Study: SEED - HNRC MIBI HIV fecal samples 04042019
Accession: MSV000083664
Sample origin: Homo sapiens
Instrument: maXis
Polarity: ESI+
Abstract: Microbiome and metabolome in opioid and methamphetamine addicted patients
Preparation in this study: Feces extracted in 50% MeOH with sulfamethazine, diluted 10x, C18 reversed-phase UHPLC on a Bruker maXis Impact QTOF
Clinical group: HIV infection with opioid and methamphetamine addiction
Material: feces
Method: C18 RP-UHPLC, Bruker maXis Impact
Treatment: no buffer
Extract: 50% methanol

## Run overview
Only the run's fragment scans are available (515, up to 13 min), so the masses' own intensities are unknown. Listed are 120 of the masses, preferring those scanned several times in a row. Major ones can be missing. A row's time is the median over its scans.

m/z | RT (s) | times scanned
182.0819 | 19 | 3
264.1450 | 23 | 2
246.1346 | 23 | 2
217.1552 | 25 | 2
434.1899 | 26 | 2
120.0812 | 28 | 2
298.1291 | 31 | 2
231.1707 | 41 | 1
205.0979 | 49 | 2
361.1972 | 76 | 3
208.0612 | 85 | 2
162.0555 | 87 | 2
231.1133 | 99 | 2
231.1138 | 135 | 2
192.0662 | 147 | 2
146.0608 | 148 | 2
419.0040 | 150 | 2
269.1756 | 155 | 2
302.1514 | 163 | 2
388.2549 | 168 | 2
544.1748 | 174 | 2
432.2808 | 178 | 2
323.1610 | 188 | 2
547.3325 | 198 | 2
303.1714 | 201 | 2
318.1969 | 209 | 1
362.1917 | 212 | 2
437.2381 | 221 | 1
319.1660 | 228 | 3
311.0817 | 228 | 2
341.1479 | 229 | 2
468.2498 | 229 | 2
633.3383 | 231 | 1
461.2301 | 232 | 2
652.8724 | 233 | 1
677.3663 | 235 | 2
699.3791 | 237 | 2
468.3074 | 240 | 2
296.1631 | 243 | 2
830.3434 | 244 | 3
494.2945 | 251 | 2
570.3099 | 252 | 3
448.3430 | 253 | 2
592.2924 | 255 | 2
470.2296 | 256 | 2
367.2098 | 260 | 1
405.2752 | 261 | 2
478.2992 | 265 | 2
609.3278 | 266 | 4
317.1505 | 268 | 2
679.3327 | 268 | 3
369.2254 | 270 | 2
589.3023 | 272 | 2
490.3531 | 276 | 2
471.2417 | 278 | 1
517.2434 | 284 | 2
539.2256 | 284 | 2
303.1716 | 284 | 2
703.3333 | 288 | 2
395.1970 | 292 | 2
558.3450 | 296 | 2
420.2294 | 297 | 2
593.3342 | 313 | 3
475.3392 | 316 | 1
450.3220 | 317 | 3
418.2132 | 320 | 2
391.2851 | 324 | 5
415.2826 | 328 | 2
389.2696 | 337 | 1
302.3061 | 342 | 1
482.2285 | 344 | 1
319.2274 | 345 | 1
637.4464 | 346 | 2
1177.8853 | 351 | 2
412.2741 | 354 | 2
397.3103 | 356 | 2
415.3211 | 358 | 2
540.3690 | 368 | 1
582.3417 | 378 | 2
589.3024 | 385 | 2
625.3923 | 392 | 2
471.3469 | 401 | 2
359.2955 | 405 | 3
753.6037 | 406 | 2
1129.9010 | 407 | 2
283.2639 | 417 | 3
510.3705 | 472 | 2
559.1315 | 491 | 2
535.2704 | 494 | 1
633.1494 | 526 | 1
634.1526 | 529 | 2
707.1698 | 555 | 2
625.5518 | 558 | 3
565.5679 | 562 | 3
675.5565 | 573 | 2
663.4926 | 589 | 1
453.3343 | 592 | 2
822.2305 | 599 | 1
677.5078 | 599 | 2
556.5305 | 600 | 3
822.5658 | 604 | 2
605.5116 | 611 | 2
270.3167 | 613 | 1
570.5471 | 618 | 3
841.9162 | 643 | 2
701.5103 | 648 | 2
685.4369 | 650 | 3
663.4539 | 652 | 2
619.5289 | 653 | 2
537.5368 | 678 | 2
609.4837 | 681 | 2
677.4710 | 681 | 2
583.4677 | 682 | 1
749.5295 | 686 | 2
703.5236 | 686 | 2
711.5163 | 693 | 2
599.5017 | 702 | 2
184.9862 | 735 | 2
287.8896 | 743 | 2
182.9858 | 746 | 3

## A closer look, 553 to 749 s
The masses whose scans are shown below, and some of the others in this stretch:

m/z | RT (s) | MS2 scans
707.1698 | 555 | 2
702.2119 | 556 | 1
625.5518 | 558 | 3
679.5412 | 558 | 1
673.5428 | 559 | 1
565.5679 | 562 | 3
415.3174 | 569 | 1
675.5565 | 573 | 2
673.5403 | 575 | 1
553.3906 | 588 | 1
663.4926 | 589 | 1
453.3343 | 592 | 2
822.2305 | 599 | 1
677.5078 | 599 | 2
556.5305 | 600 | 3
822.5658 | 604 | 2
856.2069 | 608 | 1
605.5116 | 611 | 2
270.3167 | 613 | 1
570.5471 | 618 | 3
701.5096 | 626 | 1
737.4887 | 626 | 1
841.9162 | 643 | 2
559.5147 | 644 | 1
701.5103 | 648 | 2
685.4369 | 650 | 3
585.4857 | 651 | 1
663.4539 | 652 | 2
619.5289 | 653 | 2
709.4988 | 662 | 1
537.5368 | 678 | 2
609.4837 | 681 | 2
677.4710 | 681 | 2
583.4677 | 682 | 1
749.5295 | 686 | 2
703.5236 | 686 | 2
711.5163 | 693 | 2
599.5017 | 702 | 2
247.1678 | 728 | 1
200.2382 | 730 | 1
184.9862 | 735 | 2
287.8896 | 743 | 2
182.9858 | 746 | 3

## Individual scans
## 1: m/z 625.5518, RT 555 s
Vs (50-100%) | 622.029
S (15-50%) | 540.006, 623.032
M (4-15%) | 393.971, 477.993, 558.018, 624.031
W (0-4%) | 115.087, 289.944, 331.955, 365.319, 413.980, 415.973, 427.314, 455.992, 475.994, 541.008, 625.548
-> Ion formula C37H73N2O5+; adduct and structure open. Much of the strong signal is not assigned to this ion.

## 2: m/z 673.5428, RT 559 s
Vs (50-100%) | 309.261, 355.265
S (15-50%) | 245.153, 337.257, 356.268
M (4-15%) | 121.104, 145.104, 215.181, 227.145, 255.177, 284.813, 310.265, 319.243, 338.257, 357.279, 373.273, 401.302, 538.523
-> Ion formula C42H73O6+; adduct and structure open. A better scan would help confirm this.

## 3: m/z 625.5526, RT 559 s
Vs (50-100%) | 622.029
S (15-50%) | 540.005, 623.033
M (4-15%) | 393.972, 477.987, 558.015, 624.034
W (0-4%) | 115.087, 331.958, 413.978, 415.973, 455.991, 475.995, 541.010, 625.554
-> Ion formula C37H73N2O5+; adduct and structure open. Much of the strong signal is not assigned to this ion.

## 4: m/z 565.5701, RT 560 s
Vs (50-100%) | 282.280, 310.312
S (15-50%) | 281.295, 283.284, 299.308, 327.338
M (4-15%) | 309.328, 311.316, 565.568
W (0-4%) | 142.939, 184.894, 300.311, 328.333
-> Likely N-[2-(hexadecanoylamino)ethyl]octadecanamide, CCCCCCCCCCCCCCCCCC(=O)NCCNC(=O)CCCCCCCCCCCCCCC or a close isomer (C36H72N2O2, [M+H]+). Estimated probability 0.73. Class: Fatty Acyls.
Peaks:
  565.568 C36H73N2O2+ precursor
  327.338 C20H43N2O+
  310.312 C20H40NO+
  309.328 C20H41N2+
  299.308 C18H39N2O+
  282.280 C18H36NO+
  281.295 C18H37N2+

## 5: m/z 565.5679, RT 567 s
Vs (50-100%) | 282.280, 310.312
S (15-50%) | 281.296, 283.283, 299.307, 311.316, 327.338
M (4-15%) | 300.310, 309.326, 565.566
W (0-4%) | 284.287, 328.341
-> Likely N-[2-(hexadecanoylamino)ethyl]octadecanamide, CCCCCCCCCCCCCCCCCC(=O)NCCNC(=O)CCCCCCCCCCCCCCC or a close isomer (C36H72N2O2, [M+H]+). Estimated probability 0.73. Class: Fatty Acyls.
Peaks:
  565.566 C36H73N2O2+ precursor
  327.338 C20H43N2O+
  310.312 C20H40NO+
  309.326 C20H41N2+
  299.307 C18H39N2O+
  282.280 C18H36NO+
  281.296 C18H37N2+

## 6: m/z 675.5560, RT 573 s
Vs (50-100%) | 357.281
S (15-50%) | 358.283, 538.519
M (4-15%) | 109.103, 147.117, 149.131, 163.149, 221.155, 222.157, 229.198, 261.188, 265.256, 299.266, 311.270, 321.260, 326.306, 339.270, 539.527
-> Likely formula C42H74O6 ([M+H]+, ion C42H75O6+). Estimated probability 0.83. Class: Steroids and steroid derivatives. A better scan would help confirm this.
Peaks:
  357.281 C24H37O2+
  339.270 C24H35O+
  321.260 C24H33+
  221.155 C14H21O2+
  163.149 C12H19+
  147.117 C11H15+
Candidates for C42H74O6 [M+H]+, with the chance of each:
  CCCCCCC(O)CCCCCCCCCCC(=O)OC1CCC2(C)C(CCC3C2CC(O)C2(C)C(C(C)CCC(=O)O)CCC32)C1 (in silico), p=0.07
  CCCCCCC(O)CCCCCCCCCCC(=O)OC1CCC2(C)C(C1)CC(O)C1C2CCC2(C)C(C(C)CCC(=O)O)CCC12 (in silico), p=0.05
  other, p=0.88

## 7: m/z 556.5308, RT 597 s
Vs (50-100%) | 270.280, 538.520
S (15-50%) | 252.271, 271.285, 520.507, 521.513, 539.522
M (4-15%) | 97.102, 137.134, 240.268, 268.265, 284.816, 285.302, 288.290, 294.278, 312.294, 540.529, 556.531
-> Likely formula C34H69NO4 ([M+H]+, ion C34H70NO4+). Estimated probability 0.91. Class: Sphingolipids. A better scan would help confirm this.
Peaks:
  556.531 C34H70NO4+ precursor
  538.520 C34H68NO3+ (H2O lost)
  288.290 C17H38NO2+
  270.280 C17H36NO+
  268.265 C17H34NO+
  240.268 C16H34N+
  137.134 C10H17+
  97.102 C7H13+

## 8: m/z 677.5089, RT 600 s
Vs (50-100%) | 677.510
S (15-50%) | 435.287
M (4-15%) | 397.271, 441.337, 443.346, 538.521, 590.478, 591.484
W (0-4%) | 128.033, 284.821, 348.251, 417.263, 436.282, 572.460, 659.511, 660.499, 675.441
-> Likely formula C37H70N2O7 ([M+Na]+, ion C37H70N2NaO7+). Estimated probability 0.92. Class: Carboxylic acids and derivatives. A better scan would help confirm this.
Peaks:
  677.510 C37H70N2NaO7+ precursor
  572.460 C35H60N2O4+•
  538.521 C34H68NO3+ (C3H2NNaO4 lost)
  443.346 C22H48N2NaO5+
  441.337 C27H46NaO3+
  417.263 C23H38NaO5+
  348.251 C19H35NNaO3+
  128.033 C3H7NNaO3+
Candidates for C37H70N2O7 [M+Na]+, with the chance of each:
  CC(C)CCCCCCCCCCCC(=O)OC(CCCCCCCCCCCC(C)C)CC(=O)NCC(=O)NC(CO)C(=O)O, p=0.43
  NAGlySer 15:0/17:0, CCCCCCCCCCCCCCC(=O)OC(CCCCCCCC)CCCCCCCC(=O)NCC(=O)NC(CO)C(=O)O, p=0.06
  CCCC(C)CCCCCCCCCC(CC(=O)NCC(=O)NC(CO)C(=O)O)OC(=O)CCCCCCCCCCCC(C)C, p=0.04
  other, p=0.47

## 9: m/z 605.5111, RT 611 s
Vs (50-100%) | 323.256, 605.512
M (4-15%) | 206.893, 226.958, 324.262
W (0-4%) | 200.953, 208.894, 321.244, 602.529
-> Likely formula C36H70O5 ([M+Na]+, ion C36H70NaO5+). Estimated probability 0.87. Class: Fatty Acyls. Another ion of the same compound would help confirm this.
Peaks:
  605.512 C36H70NaO5+ precursor
  323.256 C18H36NaO3+
  321.244 C20H33O3+

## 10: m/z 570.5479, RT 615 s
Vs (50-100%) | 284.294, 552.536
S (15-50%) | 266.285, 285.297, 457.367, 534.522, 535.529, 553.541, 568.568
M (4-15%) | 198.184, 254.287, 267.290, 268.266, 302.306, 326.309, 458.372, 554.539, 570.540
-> Ion formula C35H72NO4+; adduct and structure open. A better scan would help confirm this.

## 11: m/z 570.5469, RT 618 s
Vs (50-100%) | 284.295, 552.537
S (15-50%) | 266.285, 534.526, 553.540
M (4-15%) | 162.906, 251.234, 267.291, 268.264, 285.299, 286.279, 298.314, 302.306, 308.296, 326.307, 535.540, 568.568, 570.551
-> Tentatively the lipid Cer 35:0;O3 (C35H71NO4, [M+H]+). Estimated probability 0.52.
Peaks:
  570.551 C35H72NO4+ precursor
  552.537 C35H70NO3+ (H2O lost)
  534.526 C35H68NO2+ (2 H2O lost)
  326.307 C20H40NO2+
  308.296 C20H38NO+
  302.306 C18H40NO2+
  284.295 C18H38NO+
  268.264 C17H34NO+
  266.285 C18H36N+

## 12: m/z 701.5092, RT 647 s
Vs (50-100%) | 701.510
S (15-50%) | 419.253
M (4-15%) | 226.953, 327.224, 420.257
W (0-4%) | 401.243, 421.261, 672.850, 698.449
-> Ion formula probably C44H70NaO5+. A better scan would help confirm this.

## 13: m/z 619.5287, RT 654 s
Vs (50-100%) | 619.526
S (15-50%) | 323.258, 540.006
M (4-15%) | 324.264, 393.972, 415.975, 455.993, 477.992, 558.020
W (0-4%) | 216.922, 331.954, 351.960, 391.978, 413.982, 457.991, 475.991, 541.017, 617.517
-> Ion formula probably C37H72NaO5+. Another ion of the same compound would help confirm this.

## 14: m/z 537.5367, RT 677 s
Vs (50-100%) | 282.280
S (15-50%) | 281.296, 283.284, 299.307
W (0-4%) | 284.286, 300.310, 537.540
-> Tentatively N-[2-(hexadecanoylamino)ethyl]hexadecanamide, CCCCCCCCCCCCCCCC(=O)NCCNC(=O)CCCCCCCCCCCCCCC or a related isomer (C34H68N2O2, [M+H]+). Estimated probability 0.68. Class: Fatty Acyls.
Peaks:
  537.540 C34H69N2O2+ precursor
  299.307 C18H39N2O+
  282.280 C18H36NO+
  281.296 C18H37N2+

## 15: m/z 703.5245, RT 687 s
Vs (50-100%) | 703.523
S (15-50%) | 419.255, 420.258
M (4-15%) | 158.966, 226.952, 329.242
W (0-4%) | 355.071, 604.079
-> Ion formula probably C39H72N2NaO7+. Estimated probability 0.55.
Peaks:
  703.523 C39H72N2NaO7+ precursor
  419.255 C21H36N2NaO5+
  329.242 C15H34N2NaO4+
Candidates for C39H72N2O7 [M+Na]+, with the chance of each:
  CCCCCCC=CC(CCCCCCC(=O)NCC(=O)NC(CO)C(=O)O)OC(=O)CCCCCCCCCCCCCCCCC, p=0.42
  other, p=0.58

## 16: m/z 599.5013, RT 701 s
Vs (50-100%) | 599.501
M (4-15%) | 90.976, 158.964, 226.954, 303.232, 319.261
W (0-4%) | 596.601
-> Likely formula C37H68O4 ([M+Na]+, ion C37H68NaO4+). Estimated probability 0.87.
Peaks:
  599.501 C37H68NaO4+ precursor
  319.261 C19H36NaO2+

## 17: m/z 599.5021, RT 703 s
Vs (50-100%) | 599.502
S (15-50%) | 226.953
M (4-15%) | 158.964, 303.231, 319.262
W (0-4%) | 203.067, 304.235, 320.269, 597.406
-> Ion formula probably C37H68NaO4+.

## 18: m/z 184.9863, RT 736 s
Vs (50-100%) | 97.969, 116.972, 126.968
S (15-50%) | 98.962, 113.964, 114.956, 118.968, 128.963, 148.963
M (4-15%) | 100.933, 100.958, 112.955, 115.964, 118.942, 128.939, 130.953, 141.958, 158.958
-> Likely inorganic or metal-containing ion. Estimated probability 0.80.

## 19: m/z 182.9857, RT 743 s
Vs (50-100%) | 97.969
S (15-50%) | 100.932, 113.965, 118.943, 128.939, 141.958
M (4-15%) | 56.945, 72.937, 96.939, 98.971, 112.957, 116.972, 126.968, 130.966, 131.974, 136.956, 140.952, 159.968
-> Likely inorganic or metal-containing ion. Estimated probability 0.80.

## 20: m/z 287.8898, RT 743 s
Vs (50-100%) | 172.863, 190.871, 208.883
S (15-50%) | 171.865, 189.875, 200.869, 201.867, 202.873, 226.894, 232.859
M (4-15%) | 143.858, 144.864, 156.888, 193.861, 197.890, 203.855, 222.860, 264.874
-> Likely inorganic or metal-containing ion. Estimated probability 0.80.

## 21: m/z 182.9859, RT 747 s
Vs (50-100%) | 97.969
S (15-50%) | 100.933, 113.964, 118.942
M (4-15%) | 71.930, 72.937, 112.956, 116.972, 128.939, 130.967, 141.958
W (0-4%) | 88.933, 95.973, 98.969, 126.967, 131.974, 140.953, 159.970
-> Likely inorganic or metal-containing ion. Estimated probability 0.80.

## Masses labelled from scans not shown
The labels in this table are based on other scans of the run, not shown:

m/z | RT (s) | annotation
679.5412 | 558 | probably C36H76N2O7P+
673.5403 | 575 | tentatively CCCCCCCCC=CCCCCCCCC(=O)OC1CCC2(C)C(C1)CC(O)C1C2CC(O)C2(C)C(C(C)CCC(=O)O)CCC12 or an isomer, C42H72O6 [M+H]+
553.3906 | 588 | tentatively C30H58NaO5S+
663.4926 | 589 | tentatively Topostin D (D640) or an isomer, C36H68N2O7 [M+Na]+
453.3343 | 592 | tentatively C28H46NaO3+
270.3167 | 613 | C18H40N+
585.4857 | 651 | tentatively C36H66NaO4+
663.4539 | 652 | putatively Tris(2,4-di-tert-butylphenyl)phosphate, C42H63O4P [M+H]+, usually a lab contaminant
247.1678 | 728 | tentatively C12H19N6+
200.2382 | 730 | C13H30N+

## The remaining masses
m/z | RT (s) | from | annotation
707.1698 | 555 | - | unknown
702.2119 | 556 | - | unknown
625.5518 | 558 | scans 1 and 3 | probably C37H73N2O5+ (the spectrum may be mixed)
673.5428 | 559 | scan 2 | probably C42H73O6+
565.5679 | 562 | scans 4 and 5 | likely N-[2-(hexadecanoylamino)ethyl]octadecanamide or an isomer, C36H72N2O2 [M+H]+, usually a lab contaminant
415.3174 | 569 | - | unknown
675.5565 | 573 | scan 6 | probably C42H74O6 [M+H]+
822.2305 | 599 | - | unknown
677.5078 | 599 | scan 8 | probably C37H70N2O7 [M+Na]+
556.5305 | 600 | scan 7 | probably C34H69NO4 [M+H]+
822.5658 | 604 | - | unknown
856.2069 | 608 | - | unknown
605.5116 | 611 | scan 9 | probably C36H70O5 [M+Na]+
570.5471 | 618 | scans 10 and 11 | tentatively Cer 35:0;O3, C35H71NO4 [M+H]+
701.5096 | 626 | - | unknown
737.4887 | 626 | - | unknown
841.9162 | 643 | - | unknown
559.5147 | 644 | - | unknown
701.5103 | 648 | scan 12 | tentatively C44H70NaO5+
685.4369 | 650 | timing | probably [M+Na]+ of the molecule that gives 663.4539 (putatively Tris(2,4-di-tert-butylphenyl)phosphate), usually a lab contaminant
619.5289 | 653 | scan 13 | tentatively C37H72NaO5+
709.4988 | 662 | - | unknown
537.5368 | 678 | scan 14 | tentatively N-[2-(hexadecanoylamino)ethyl]hexadecanamide or an isomer, C34H68N2O2 [M+H]+, usually a lab contaminant
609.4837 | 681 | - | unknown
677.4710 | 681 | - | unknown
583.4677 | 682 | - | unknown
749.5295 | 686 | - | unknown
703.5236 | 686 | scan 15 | tentatively C39H72N2NaO7+
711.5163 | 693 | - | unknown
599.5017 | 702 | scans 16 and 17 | probably C37H68O4 [M+Na]+
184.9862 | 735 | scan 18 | probably an inorganic or metal-containing ion
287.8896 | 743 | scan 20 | probably an inorganic or metal-containing ion
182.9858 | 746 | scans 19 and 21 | probably an inorganic or metal-containing ion

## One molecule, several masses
- At 652 s, 2 masses probably come from one molecule, putatively Tris(2,4-di-tert-butylphenyl)phosphate (C42H63O4P), usually a lab contaminant: 663.4539 [M+H]+ and 685.4369 [M+Na]+.